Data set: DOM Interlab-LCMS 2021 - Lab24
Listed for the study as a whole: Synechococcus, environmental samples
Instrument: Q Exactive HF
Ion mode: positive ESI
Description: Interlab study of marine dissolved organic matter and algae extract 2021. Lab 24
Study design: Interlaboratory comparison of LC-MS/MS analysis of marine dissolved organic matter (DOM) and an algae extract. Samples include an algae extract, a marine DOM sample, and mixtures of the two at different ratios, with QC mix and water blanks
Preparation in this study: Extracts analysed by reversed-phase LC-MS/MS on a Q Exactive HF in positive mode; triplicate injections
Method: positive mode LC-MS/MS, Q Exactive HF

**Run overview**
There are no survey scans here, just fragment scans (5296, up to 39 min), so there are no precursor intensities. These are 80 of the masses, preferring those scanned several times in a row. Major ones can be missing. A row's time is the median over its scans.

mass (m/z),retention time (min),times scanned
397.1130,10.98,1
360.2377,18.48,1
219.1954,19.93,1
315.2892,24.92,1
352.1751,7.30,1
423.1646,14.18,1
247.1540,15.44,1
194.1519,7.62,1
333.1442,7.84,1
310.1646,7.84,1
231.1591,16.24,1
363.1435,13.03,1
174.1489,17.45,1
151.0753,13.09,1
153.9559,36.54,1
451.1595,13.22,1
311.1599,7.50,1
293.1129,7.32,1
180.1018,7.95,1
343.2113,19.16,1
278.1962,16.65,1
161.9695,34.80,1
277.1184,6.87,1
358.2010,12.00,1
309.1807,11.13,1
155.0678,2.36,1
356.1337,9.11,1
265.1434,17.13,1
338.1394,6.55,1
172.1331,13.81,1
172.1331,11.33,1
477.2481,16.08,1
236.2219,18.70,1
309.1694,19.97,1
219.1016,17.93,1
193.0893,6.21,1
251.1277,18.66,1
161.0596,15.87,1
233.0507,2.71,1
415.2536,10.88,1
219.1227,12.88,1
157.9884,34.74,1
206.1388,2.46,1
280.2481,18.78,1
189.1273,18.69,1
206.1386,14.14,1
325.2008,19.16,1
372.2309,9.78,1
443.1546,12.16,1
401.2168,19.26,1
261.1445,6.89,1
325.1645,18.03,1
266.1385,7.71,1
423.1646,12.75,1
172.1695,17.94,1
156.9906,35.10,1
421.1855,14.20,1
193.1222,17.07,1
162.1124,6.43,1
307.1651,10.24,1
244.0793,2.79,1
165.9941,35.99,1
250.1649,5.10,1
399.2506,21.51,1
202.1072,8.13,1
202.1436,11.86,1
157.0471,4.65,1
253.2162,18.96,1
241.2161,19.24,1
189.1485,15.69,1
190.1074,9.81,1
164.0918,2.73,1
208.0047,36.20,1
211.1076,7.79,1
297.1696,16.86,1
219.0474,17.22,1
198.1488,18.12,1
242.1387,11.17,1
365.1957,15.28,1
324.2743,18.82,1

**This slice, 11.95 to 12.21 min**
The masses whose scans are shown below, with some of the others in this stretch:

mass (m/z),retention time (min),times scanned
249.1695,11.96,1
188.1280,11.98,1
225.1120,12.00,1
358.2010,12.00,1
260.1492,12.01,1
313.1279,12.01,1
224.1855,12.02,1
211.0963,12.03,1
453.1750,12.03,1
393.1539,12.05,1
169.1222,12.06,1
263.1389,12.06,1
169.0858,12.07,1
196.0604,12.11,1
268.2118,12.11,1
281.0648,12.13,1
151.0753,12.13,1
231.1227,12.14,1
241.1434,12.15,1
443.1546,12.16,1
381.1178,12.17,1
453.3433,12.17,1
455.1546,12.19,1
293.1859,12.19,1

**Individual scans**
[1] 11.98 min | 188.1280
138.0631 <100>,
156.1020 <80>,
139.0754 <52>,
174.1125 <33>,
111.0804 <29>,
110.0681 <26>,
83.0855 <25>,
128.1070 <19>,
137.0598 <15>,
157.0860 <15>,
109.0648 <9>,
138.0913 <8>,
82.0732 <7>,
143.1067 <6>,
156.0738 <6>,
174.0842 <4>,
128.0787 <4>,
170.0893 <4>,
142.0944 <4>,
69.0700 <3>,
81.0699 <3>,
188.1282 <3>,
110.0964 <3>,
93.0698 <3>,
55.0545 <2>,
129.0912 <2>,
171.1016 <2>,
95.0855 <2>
Ion formula C9H18NO3+; adduct and structure open. Confidence 0.99.
Peaks: m/z 83.0855 C6H11+; m/z 109.0648 C7H9O+; m/z 111.0804 C7H11O+ loss of C2H7NO2; m/z 128.1070 C7H14NO+ loss of C2H4O2; m/z 138.0913 C8H12NO+; m/z 139.0754 C8H11O2+; m/z 143.1067 C8H15O2+ loss of CH3NO; m/z 156.1020 C8H14NO2+ loss of CH4O; m/z 157.0860 C8H13O3+ loss of CH5N; m/z 174.1125 C8H16NO3+ loss of CH2; m/z 188.1282 C9H18NO3+ precursor
Ranked candidates for C9H17NO3 [M+H]+: methyl 8-amino-8-oxooctanoate, COC(=O)CCCCCCC(N)=O: 0.15; other: 0.85

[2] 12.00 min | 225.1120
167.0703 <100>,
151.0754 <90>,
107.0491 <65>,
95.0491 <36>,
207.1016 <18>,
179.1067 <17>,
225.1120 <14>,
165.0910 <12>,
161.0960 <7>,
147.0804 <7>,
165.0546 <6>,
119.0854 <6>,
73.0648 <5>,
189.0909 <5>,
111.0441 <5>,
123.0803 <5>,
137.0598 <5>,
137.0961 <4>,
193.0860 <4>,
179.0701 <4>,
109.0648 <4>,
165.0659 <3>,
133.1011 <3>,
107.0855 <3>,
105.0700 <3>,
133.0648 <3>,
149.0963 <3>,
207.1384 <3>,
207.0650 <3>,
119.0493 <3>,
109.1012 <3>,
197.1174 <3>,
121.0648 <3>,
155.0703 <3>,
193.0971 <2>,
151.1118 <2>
Ion formula C12H17O4+; adduct and structure open. Confidence 1.00.
Peaks: m/z 73.0648 C4H9O+; m/z 95.0491 C6H7O+; m/z 107.0491 C7H7O+; m/z 111.0441 C6H7O2+; m/z 119.0854 C9H11+; m/z 123.0803 C8H11O+; m/z 137.0598 C8H9O2+ loss of C4H8O2; m/z 137.0961 C9H13O+ loss of C3H4O3; m/z 147.0804 C10H11O+ loss of C2H6O3; m/z 151.0754 C9H11O2+ loss of C3H6O2; m/z 161.0960 C11H13O+ loss of CH2O2 + H2O; m/z 165.0546 C9H9O3+ loss of C3H8O; m/z 165.0910 C10H13O2+ loss of C2H4O2; m/z 167.0703 C9H11O3+ loss of C3H6O; m/z 179.1067 C11H15O2+ loss of CH2O2; m/z 189.0909 C12H13O2+ loss of 2 H2O; m/z 193.0860 C11H13O3+ loss of CH4O; m/z 207.1016 C12H15O3+ loss of H2O; m/z 225.1120 C12H17O4+ precursor

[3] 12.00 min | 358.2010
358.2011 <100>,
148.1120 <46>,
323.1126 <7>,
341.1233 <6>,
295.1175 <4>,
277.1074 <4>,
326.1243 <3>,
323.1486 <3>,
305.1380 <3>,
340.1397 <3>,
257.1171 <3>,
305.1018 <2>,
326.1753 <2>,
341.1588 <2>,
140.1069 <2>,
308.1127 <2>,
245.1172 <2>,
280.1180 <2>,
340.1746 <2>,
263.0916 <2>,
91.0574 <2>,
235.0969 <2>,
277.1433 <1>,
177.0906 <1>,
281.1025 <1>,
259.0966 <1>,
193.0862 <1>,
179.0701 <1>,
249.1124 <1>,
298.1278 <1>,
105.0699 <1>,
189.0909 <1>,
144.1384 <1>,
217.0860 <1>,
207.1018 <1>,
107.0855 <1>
Small ions: 148.1120 C10H14N+. Tentative formulas, best first: C21H28NO4+ 0.13.

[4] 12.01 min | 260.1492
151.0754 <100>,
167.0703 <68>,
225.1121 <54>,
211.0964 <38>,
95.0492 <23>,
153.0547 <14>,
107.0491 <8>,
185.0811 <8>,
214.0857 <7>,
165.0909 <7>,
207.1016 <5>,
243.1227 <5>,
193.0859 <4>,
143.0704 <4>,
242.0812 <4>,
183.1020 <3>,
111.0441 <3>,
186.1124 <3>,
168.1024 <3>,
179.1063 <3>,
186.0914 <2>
Ion formula C12H22NO5+; adduct and structure open. Confidence 1.00.
Peaks: m/z 95.0492 C6H7O+; m/z 107.0491 C7H7O+; m/z 151.0754 C9H11O2+; m/z 165.0909 C10H13O2+; m/z 167.0703 C9H11O3+; m/z 185.0811 C9H13O4+ loss of C3H9NO; m/z 193.0859 C11H13O3+; m/z 207.1016 C12H15O3+ loss of 2 H2O + NH3; m/z 211.0964 C11H15O4+; m/z 225.1121 C12H17O4+ loss of H2O + NH3; m/z 243.1227 C12H19O5+ loss of NH3

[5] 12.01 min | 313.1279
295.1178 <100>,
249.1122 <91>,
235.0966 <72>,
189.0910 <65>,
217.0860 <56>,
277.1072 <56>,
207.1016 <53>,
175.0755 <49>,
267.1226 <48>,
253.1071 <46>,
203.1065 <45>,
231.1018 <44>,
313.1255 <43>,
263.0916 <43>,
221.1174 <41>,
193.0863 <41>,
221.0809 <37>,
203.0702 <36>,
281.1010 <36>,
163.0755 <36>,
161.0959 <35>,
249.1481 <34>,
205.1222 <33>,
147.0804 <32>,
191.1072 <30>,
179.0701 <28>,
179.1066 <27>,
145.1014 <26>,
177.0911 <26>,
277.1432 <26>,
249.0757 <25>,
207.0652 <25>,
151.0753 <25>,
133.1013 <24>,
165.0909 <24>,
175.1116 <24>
C15H21O7+; most likely C15H20O7 as [M+H]+. No structure assigned. Confidence 0.96.
Peaks: m/z 133.1013 C10H13+; m/z 145.1014 C11H13+; m/z 147.0804 C10H11O+; m/z 151.0753 C9H11O2+; m/z 161.0959 C11H13O+; m/z 163.0755 C10H11O2+; m/z 165.0909 C10H13O2+; m/z 175.0755 C11H11O2+; m/z 175.1116 C12H15O+; m/z 177.0911 C11H13O2+; m/z 179.0701 C10H11O3+; m/z 179.1066 C11H15O2+; m/z 189.0910 C12H13O2+; m/z 191.1072 C12H15O2+; m/z 193.0863 C11H13O3+; m/z 203.0702 C12H11O3+; m/z 203.1065 C13H15O2+; m/z 205.1222 C13H17O2+; m/z 207.0652 C11H11O4+; m/z 207.1016 C12H15O3+; m/z 217.0860 C13H13O3+; m/z 221.0809 C12H13O4+ loss of C3H8O3; m/z 221.1174 C13H17O3+ loss of C2H4O4; m/z 231.1018 C14H15O3+; m/z 235.0966 C13H15O4+ loss of C2H6O3; m/z 249.0757 C13H13O5+; m/z 249.1122 C14H17O4+ loss of CH2O2 + H2O; m/z 253.1071 C13H17O5+ loss of C2H4O2; m/z 263.0916 C14H15O5+; m/z 267.1226 C14H19O5+ loss of CH2O2; m/z 277.1072 C15H17O5+ loss of 2 H2O; m/z 295.1178 C15H19O6+ loss of H2O; m/z 313.1255 C15H21O7+ precursor

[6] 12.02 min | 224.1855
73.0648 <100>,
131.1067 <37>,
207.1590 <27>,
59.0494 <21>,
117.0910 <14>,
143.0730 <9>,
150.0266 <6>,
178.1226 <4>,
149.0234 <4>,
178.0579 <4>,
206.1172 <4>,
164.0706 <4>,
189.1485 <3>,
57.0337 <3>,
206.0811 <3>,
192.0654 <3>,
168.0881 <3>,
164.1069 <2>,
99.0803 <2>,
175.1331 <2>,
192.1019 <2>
C10H26NO4+; most likely C10H22O4 as [M+NH4]+. No structure assigned. Confidence 0.99.
Peaks: m/z 59.0494 C3H7O+; m/z 73.0648 C4H9O+; m/z 117.0910 C6H13O2+; m/z 131.1067 C7H15O2+; m/z 207.1590 C10H23O4+ loss of NH3

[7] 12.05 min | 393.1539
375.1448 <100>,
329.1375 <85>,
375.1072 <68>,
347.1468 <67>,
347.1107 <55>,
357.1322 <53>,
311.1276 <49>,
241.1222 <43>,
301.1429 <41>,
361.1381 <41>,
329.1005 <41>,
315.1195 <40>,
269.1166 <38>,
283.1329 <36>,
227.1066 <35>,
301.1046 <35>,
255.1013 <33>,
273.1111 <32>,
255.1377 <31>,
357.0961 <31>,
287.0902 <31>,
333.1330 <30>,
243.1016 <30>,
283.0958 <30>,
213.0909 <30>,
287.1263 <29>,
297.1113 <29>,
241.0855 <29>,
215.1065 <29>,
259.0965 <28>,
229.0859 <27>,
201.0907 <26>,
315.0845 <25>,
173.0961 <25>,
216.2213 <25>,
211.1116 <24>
Mass differences fit 2 H2O to 357.1322, C2H4O2 to 333.1330, CH2O2 + H2O to 329.1375, C6H12O6 to 213.0909.

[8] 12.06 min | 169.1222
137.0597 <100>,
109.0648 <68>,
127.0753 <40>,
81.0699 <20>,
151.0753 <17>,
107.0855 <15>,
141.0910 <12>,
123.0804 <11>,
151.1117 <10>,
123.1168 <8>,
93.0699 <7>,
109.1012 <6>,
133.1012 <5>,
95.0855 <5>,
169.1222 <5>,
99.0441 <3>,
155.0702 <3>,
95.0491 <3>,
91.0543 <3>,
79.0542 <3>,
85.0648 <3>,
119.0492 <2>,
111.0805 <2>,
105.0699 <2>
C10H17O2+; most likely C10H16O2 as [M+H]+. No structure assigned. Confidence 0.88.
Peaks: m/z 81.0699 C6H9+ loss of C4H8O2; m/z 93.0699 C7H9+ loss of C3H8O2; m/z 95.0855 C7H11+ loss of C3H6O2; m/z 107.0855 C8H11+ loss of C2H6O2; m/z 109.0648 C7H9O+ loss of C3H8O; m/z 109.1012 C8H13+ loss of C2H4O2; m/z 123.0804 C8H11O+ loss of C2H6O; m/z 123.1168 C9H15+ loss of CH2O2; m/z 127.0753 C7H11O2+ loss of C3H6; m/z 133.1012 C10H13+ loss of 2 H2O; m/z 141.0910 C8H13O2+ loss of C2H4; m/z 151.1117 C10H15O+ loss of H2O; m/z 169.1222 C10H17O2+ precursor
Ranked candidates for C10H16O2 [M+H]+: diosphenol, CC1=C(O)C(=O)C(C(C)C)CC1: 0.06; Geranic acid, CC(C)=CCCC(C)=CC(=O)O: 0.05; Massoia lactone, CCCCCC1CC=CC(=O)O1: 0.04; other: 0.85

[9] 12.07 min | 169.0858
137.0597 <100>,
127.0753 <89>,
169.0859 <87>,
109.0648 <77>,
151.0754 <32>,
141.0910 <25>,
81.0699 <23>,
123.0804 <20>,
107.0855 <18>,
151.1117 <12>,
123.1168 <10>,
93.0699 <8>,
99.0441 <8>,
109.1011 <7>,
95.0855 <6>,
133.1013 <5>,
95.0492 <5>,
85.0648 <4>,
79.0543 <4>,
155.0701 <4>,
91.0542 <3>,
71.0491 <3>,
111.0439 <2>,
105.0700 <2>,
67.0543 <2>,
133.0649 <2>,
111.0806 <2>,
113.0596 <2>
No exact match. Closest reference: Vanylglycol, COc1cc(C(O)CO)ccc1O ([M+H-H2O]+ 167.0703), shifted by +2.0157 (+H2). That gives C9H13O3+. The formula is firmer than the structure.
Peaks: m/z 79.0543 C6H7+ loss of C3H6O3; m/z 81.0699 C6H9+ loss of C3H4O3; m/z 91.0542 C7H7+ loss of C2H6O3; m/z 93.0699 C7H9+ loss of C2H4O3; m/z 95.0492 C6H7O+ loss of C3H6O2; m/z 95.0855 C7H11+ loss of C2H2O3; m/z 107.0855 C8H11+ loss of CH2O3; m/z 109.0648 C7H9O+ loss of C2H4O2; m/z 111.0439 C6H7O2+ loss of C3H6O; m/z 111.0806 C7H11O+ loss of C2H2O2; m/z 113.0596 C6H9O2+ loss of C3H4O; m/z 123.0804 C8H11O+ loss of CH2O2; m/z 127.0753 C7H11O2+ loss of C2H2O; m/z 137.0597 C8H9O2+ loss of CH4O; m/z 141.0910 C8H13O2+ loss of CO; m/z 151.0754 C9H11O2+ loss of H2O; m/z 155.0701 C8H11O3+ loss of CH2; m/z 169.0859 C9H13O3+ precursor

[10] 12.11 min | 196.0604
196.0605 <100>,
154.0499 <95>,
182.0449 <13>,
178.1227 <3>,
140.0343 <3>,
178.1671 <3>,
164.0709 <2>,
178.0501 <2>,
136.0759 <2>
C9H10NO4+; most likely C9H9NO4 as [M+H]+. No structure assigned. Confidence 0.97.
Peaks: m/z 154.0499 C7H8NO3+ loss of C2H2O; m/z 182.0449 C8H8NO4+ loss of CH2; m/z 196.0605 C9H10NO4+ precursor
Ranked candidates for C9H9NO4 [M+H]+: COC(=O)c1cccc(C(=O)OC)n1: 0.40; dimethyl pyridine-2,5-dicarboxylate, COC(=O)c1ccc(C(=O)OC)nc1: 0.04; other: 0.56

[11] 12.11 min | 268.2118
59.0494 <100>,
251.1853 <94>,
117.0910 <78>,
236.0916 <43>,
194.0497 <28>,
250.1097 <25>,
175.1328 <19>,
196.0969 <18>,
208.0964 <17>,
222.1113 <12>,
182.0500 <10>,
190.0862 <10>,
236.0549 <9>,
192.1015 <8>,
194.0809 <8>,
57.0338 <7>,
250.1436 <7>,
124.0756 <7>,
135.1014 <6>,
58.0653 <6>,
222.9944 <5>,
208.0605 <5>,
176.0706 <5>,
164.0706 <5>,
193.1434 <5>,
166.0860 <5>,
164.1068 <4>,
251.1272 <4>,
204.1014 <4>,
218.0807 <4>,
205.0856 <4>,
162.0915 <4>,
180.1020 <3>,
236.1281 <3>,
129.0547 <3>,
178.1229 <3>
C12H30NO5+; most likely C12H26O5 as [M+NH4]+. No structure assigned. Confidence 0.99.
Peaks: m/z 57.0338 C3H5O+; m/z 59.0494 C3H7O+; m/z 117.0910 C6H13O2+; m/z 135.1014 C6H15O3+; m/z 175.1328 C9H19O3+; m/z 193.1434 C9H21O4+ loss of C3H9NO; m/z 251.1853 C12H27O5+ loss of NH3
Ranked candidates for C12H26O5 [M+NH4]+: 3-[3-[3-(3-hydroxypropoxy)propoxy]propoxy]propan-1-ol, OCCCOCCCOCCCOCCCO: 0.10; Tetrapropylene glycol, CC(O)COC(C)COC(C)COC(C)CO: 0.04; other: 0.86

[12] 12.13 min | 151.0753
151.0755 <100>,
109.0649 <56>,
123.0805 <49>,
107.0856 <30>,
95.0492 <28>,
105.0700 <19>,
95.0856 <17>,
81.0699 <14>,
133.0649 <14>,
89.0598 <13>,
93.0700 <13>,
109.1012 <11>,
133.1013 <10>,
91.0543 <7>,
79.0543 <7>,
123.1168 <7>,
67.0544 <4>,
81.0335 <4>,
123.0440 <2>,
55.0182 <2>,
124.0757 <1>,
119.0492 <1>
Ion formula C9H11O2+; adduct and structure open. Confidence 1.00.
Peaks: m/z 67.0544 C5H7+ loss of C4H4O2; m/z 79.0543 C6H7+ loss of C3H4O2; m/z 81.0335 C5H5O+ loss of C4H6O; m/z 81.0699 C6H9+ loss of C3H2O2; m/z 91.0543 C7H7+ loss of C2H4O2; m/z 93.0700 C7H9+ loss of C2H2O2; m/z 95.0492 C6H7O+ loss of C3H4O; m/z 95.0856 C7H11+ loss of C2O2; m/z 105.0700 C8H9+ loss of CH2O2; m/z 107.0856 C8H11+ loss of CO2; m/z 109.0649 C7H9O+ loss of C2H2O; m/z 123.0440 C7H7O2+ loss of C2H4; m/z 123.0805 C8H11O+ loss of CO; m/z 133.0649 C9H9O+ loss of H2O; m/z 151.0755 C9H11O2+ precursor

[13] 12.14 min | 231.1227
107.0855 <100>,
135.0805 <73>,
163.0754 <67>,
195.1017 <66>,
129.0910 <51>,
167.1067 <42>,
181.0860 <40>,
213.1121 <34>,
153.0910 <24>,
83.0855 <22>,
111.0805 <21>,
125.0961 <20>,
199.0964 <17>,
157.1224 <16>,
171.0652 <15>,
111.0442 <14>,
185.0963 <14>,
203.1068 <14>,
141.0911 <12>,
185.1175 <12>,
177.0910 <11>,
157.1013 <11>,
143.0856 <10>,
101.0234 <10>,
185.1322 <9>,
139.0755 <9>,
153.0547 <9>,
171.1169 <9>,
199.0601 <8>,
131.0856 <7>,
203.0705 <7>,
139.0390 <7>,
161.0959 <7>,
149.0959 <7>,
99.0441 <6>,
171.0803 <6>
C11H19O5+; most likely C11H18O5 as [M+H]+. No structure assigned. Confidence 0.86.
Peaks: m/z 83.0855 C6H11+; m/z 99.0441 C5H7O2+; m/z 101.0234 C4H5O3+; m/z 107.0855 C8H11+; m/z 111.0442 C6H7O2+; m/z 111.0805 C7H11O+; m/z 125.0961 C8H13O+; m/z 129.0910 C7H13O2+; m/z 131.0856 C10H11+; m/z 135.0805 C9H11O+; m/z 139.0755 C8H11O2+ loss of C3H8O3; m/z 141.0911 C8H13O2+ loss of C3H6O3; m/z 149.0959 C10H13O+; m/z 153.0547 C8H9O3+; m/z 153.0910 C9H13O2+ loss of C2H6O3; m/z 157.1224 C9H17O2+ loss of C2H2O3; m/z 163.0754 C10H11O2+; m/z 167.1067 C10H15O2+ loss of CH2O2 + H2O; m/z 171.0652 C8H11O4+ loss of C3H8O; m/z 177.0910 C11H13O2+ loss of 3 H2O; m/z 181.0860 C10H13O3+; m/z 185.1175 C10H17O3+ loss of CH2O2; m/z 195.1017 C11H15O3+ loss of 2 H2O; m/z 199.0964 C10H15O4+ loss of CH4O; m/z 213.1121 C11H17O4+ loss of H2O

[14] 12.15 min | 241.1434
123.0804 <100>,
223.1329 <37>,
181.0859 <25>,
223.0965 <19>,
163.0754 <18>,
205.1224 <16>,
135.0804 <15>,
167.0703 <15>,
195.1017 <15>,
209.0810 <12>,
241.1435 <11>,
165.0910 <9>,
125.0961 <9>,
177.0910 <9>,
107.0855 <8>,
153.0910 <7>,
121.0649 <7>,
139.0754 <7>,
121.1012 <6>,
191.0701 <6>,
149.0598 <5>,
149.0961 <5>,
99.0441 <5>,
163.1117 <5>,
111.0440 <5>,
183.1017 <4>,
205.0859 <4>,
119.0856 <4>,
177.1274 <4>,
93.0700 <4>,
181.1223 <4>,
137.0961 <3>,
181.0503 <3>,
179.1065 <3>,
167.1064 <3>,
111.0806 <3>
C13H21O4+; most likely C13H20O4 as [M+H]+. No structure assigned. Confidence 0.96.
Peaks: m/z 99.0441 C5H7O2+; m/z 107.0855 C8H11+; m/z 111.0440 C6H7O2+; m/z 119.0856 C9H11+; m/z 121.0649 C8H9O+; m/z 121.1012 C9H13+; m/z 123.0804 C8H11O+; m/z 125.0961 C8H13O+; m/z 135.0804 C9H11O+; m/z 139.0754 C8H11O2+; m/z 149.0961 C10H13O+ loss of C3H8O3; m/z 153.0910 C9H13O2+ loss of C4H8O2; m/z 163.0754 C10H11O2+; m/z 163.1117 C11H15O+ loss of C2H6O3; m/z 165.0910 C10H13O2+ loss of C3H8O2; m/z 167.0703 C9H11O3+ loss of C4H10O; m/z 177.0910 C11H13O2+; m/z 181.0859 C10H13O3+ loss of C3H8O; m/z 183.1017 C10H15O3+ loss of C3H6O; m/z 195.1017 C11H15O3+ loss of C2H6O; m/z 205.1224 C13H17O2+ loss of 2 H2O; m/z 223.1329 C13H19O3+ loss of H2O; m/z 241.1435 C13H21O4+ precursor

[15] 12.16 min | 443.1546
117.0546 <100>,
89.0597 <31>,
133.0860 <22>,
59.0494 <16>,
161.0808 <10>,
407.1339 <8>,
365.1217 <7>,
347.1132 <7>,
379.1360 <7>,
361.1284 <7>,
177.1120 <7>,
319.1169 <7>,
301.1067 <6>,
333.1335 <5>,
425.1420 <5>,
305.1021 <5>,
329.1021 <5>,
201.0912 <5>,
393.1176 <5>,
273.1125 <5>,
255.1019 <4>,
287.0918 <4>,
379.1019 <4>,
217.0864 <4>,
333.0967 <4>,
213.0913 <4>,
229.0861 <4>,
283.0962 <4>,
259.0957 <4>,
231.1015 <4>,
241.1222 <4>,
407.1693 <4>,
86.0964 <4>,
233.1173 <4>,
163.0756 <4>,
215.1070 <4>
C20H27O11+; most likely C20H26O11 as [M+H]+. No structure assigned. Confidence 0.84.
Peaks: m/z 59.0494 C3H7O+; m/z 89.0597 C4H9O2+; m/z 117.0546 C5H9O3+; m/z 133.0860 C6H13O3+; m/z 161.0808 C7H13O4+; m/z 177.1120 C8H17O4+; m/z 201.0912 C13H13O2+; m/z 213.0913 C14H13O2+; m/z 217.0864 C13H13O3+; m/z 229.0861 C14H13O3+; m/z 231.1015 C14H15O3+; m/z 241.1222 C16H17O2+; m/z 259.0957 C15H15O4+; m/z 273.1125 C16H17O4+; m/z 283.0962 C17H15O4+; m/z 301.1067 C17H17O5+; m/z 305.1021 C16H17O6+; m/z 319.1169 C17H19O6+; m/z 329.1021 C18H17O6+; m/z 333.0967 C17H17O7+; m/z 333.1335 C18H21O6+; m/z 347.1132 C18H19O7+; m/z 361.1284 C19H21O7+; m/z 379.1019 C18H19O9+; m/z 393.1176 C19H21O9+; m/z 407.1339 C20H23O9+ loss of 2 H2O

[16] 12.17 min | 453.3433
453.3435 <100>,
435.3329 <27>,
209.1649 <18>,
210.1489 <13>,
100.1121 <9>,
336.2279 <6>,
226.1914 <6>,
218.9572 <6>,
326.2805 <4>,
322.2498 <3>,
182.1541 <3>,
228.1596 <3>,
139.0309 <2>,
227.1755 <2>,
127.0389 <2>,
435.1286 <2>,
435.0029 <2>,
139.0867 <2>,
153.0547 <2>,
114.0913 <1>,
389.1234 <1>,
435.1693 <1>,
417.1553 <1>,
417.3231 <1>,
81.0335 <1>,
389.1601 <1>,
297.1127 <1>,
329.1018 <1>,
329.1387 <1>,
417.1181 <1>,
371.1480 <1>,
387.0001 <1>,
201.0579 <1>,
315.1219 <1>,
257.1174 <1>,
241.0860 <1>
Ion formula C24H45N4O4+; adduct and structure open. Confidence 1.00. Class: Lactams.
Peaks: m/z 81.0335 C5H5O+; m/z 100.1121 C6H14N+; m/z 114.0913 C6H12NO+; m/z 127.0389 C6H7O3+; m/z 139.0867 C7H11N2O+; m/z 153.0547 C8H9O3+; m/z 182.1541 C11H20NO+; m/z 209.1649 C12H21N2O+; m/z 210.1489 C12H20NO2+; m/z 226.1914 C12H24N3O+; m/z 227.1755 C12H23N2O2+; m/z 228.1596 C12H22NO3+; m/z 322.2498 C18H32N3O2+; m/z 326.2805 C18H36N3O2+; m/z 336.2279 C18H30N3O3+; m/z 417.3231 C24H41N4O2+ loss of 2 H2O; m/z 435.3329 C24H43N4O3+ loss of H2O; m/z 453.3435 C24H45N4O4+ precursor

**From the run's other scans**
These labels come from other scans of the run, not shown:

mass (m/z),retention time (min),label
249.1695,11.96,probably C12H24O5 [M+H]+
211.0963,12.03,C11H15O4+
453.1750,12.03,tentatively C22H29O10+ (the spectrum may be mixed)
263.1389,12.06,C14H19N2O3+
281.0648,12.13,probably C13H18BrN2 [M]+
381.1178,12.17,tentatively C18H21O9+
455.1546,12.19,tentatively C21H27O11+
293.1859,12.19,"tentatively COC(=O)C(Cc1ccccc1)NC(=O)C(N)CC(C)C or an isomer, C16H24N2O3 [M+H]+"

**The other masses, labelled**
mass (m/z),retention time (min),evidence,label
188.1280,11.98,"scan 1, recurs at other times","C9H18NO3+ (perhaps background, or a peak's tail)"
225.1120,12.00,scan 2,C12H17O4+
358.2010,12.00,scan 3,unknown
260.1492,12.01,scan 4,C12H22NO5+
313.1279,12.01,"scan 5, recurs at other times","probably C15H20O7 [M+H]+ (perhaps background, or a peak's tail)"
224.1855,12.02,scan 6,probably C10H22O4 [M+NH4]+
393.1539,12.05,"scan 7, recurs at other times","unknown (perhaps background, or a peak's tail)"
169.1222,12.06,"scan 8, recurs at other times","probably C10H16O2 [M+H]+ (perhaps background, or a peak's tail)"
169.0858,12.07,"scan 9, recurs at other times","C9H13O3+ (perhaps background, or a peak's tail)"
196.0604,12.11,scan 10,probably C9H9NO4 [M+H]+
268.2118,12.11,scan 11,probably C12H26O5 [M+NH4]+
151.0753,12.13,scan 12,C9H11O2+
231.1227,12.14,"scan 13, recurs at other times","probably C11H18O5 [M+H]+ (perhaps background, or a peak's tail)"
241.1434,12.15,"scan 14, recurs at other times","probably C13H20O4 [M+H]+ (perhaps background, or a peak's tail)"
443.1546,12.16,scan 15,probably C20H26O11 [M+H]+
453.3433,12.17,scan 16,C24H45N4O4+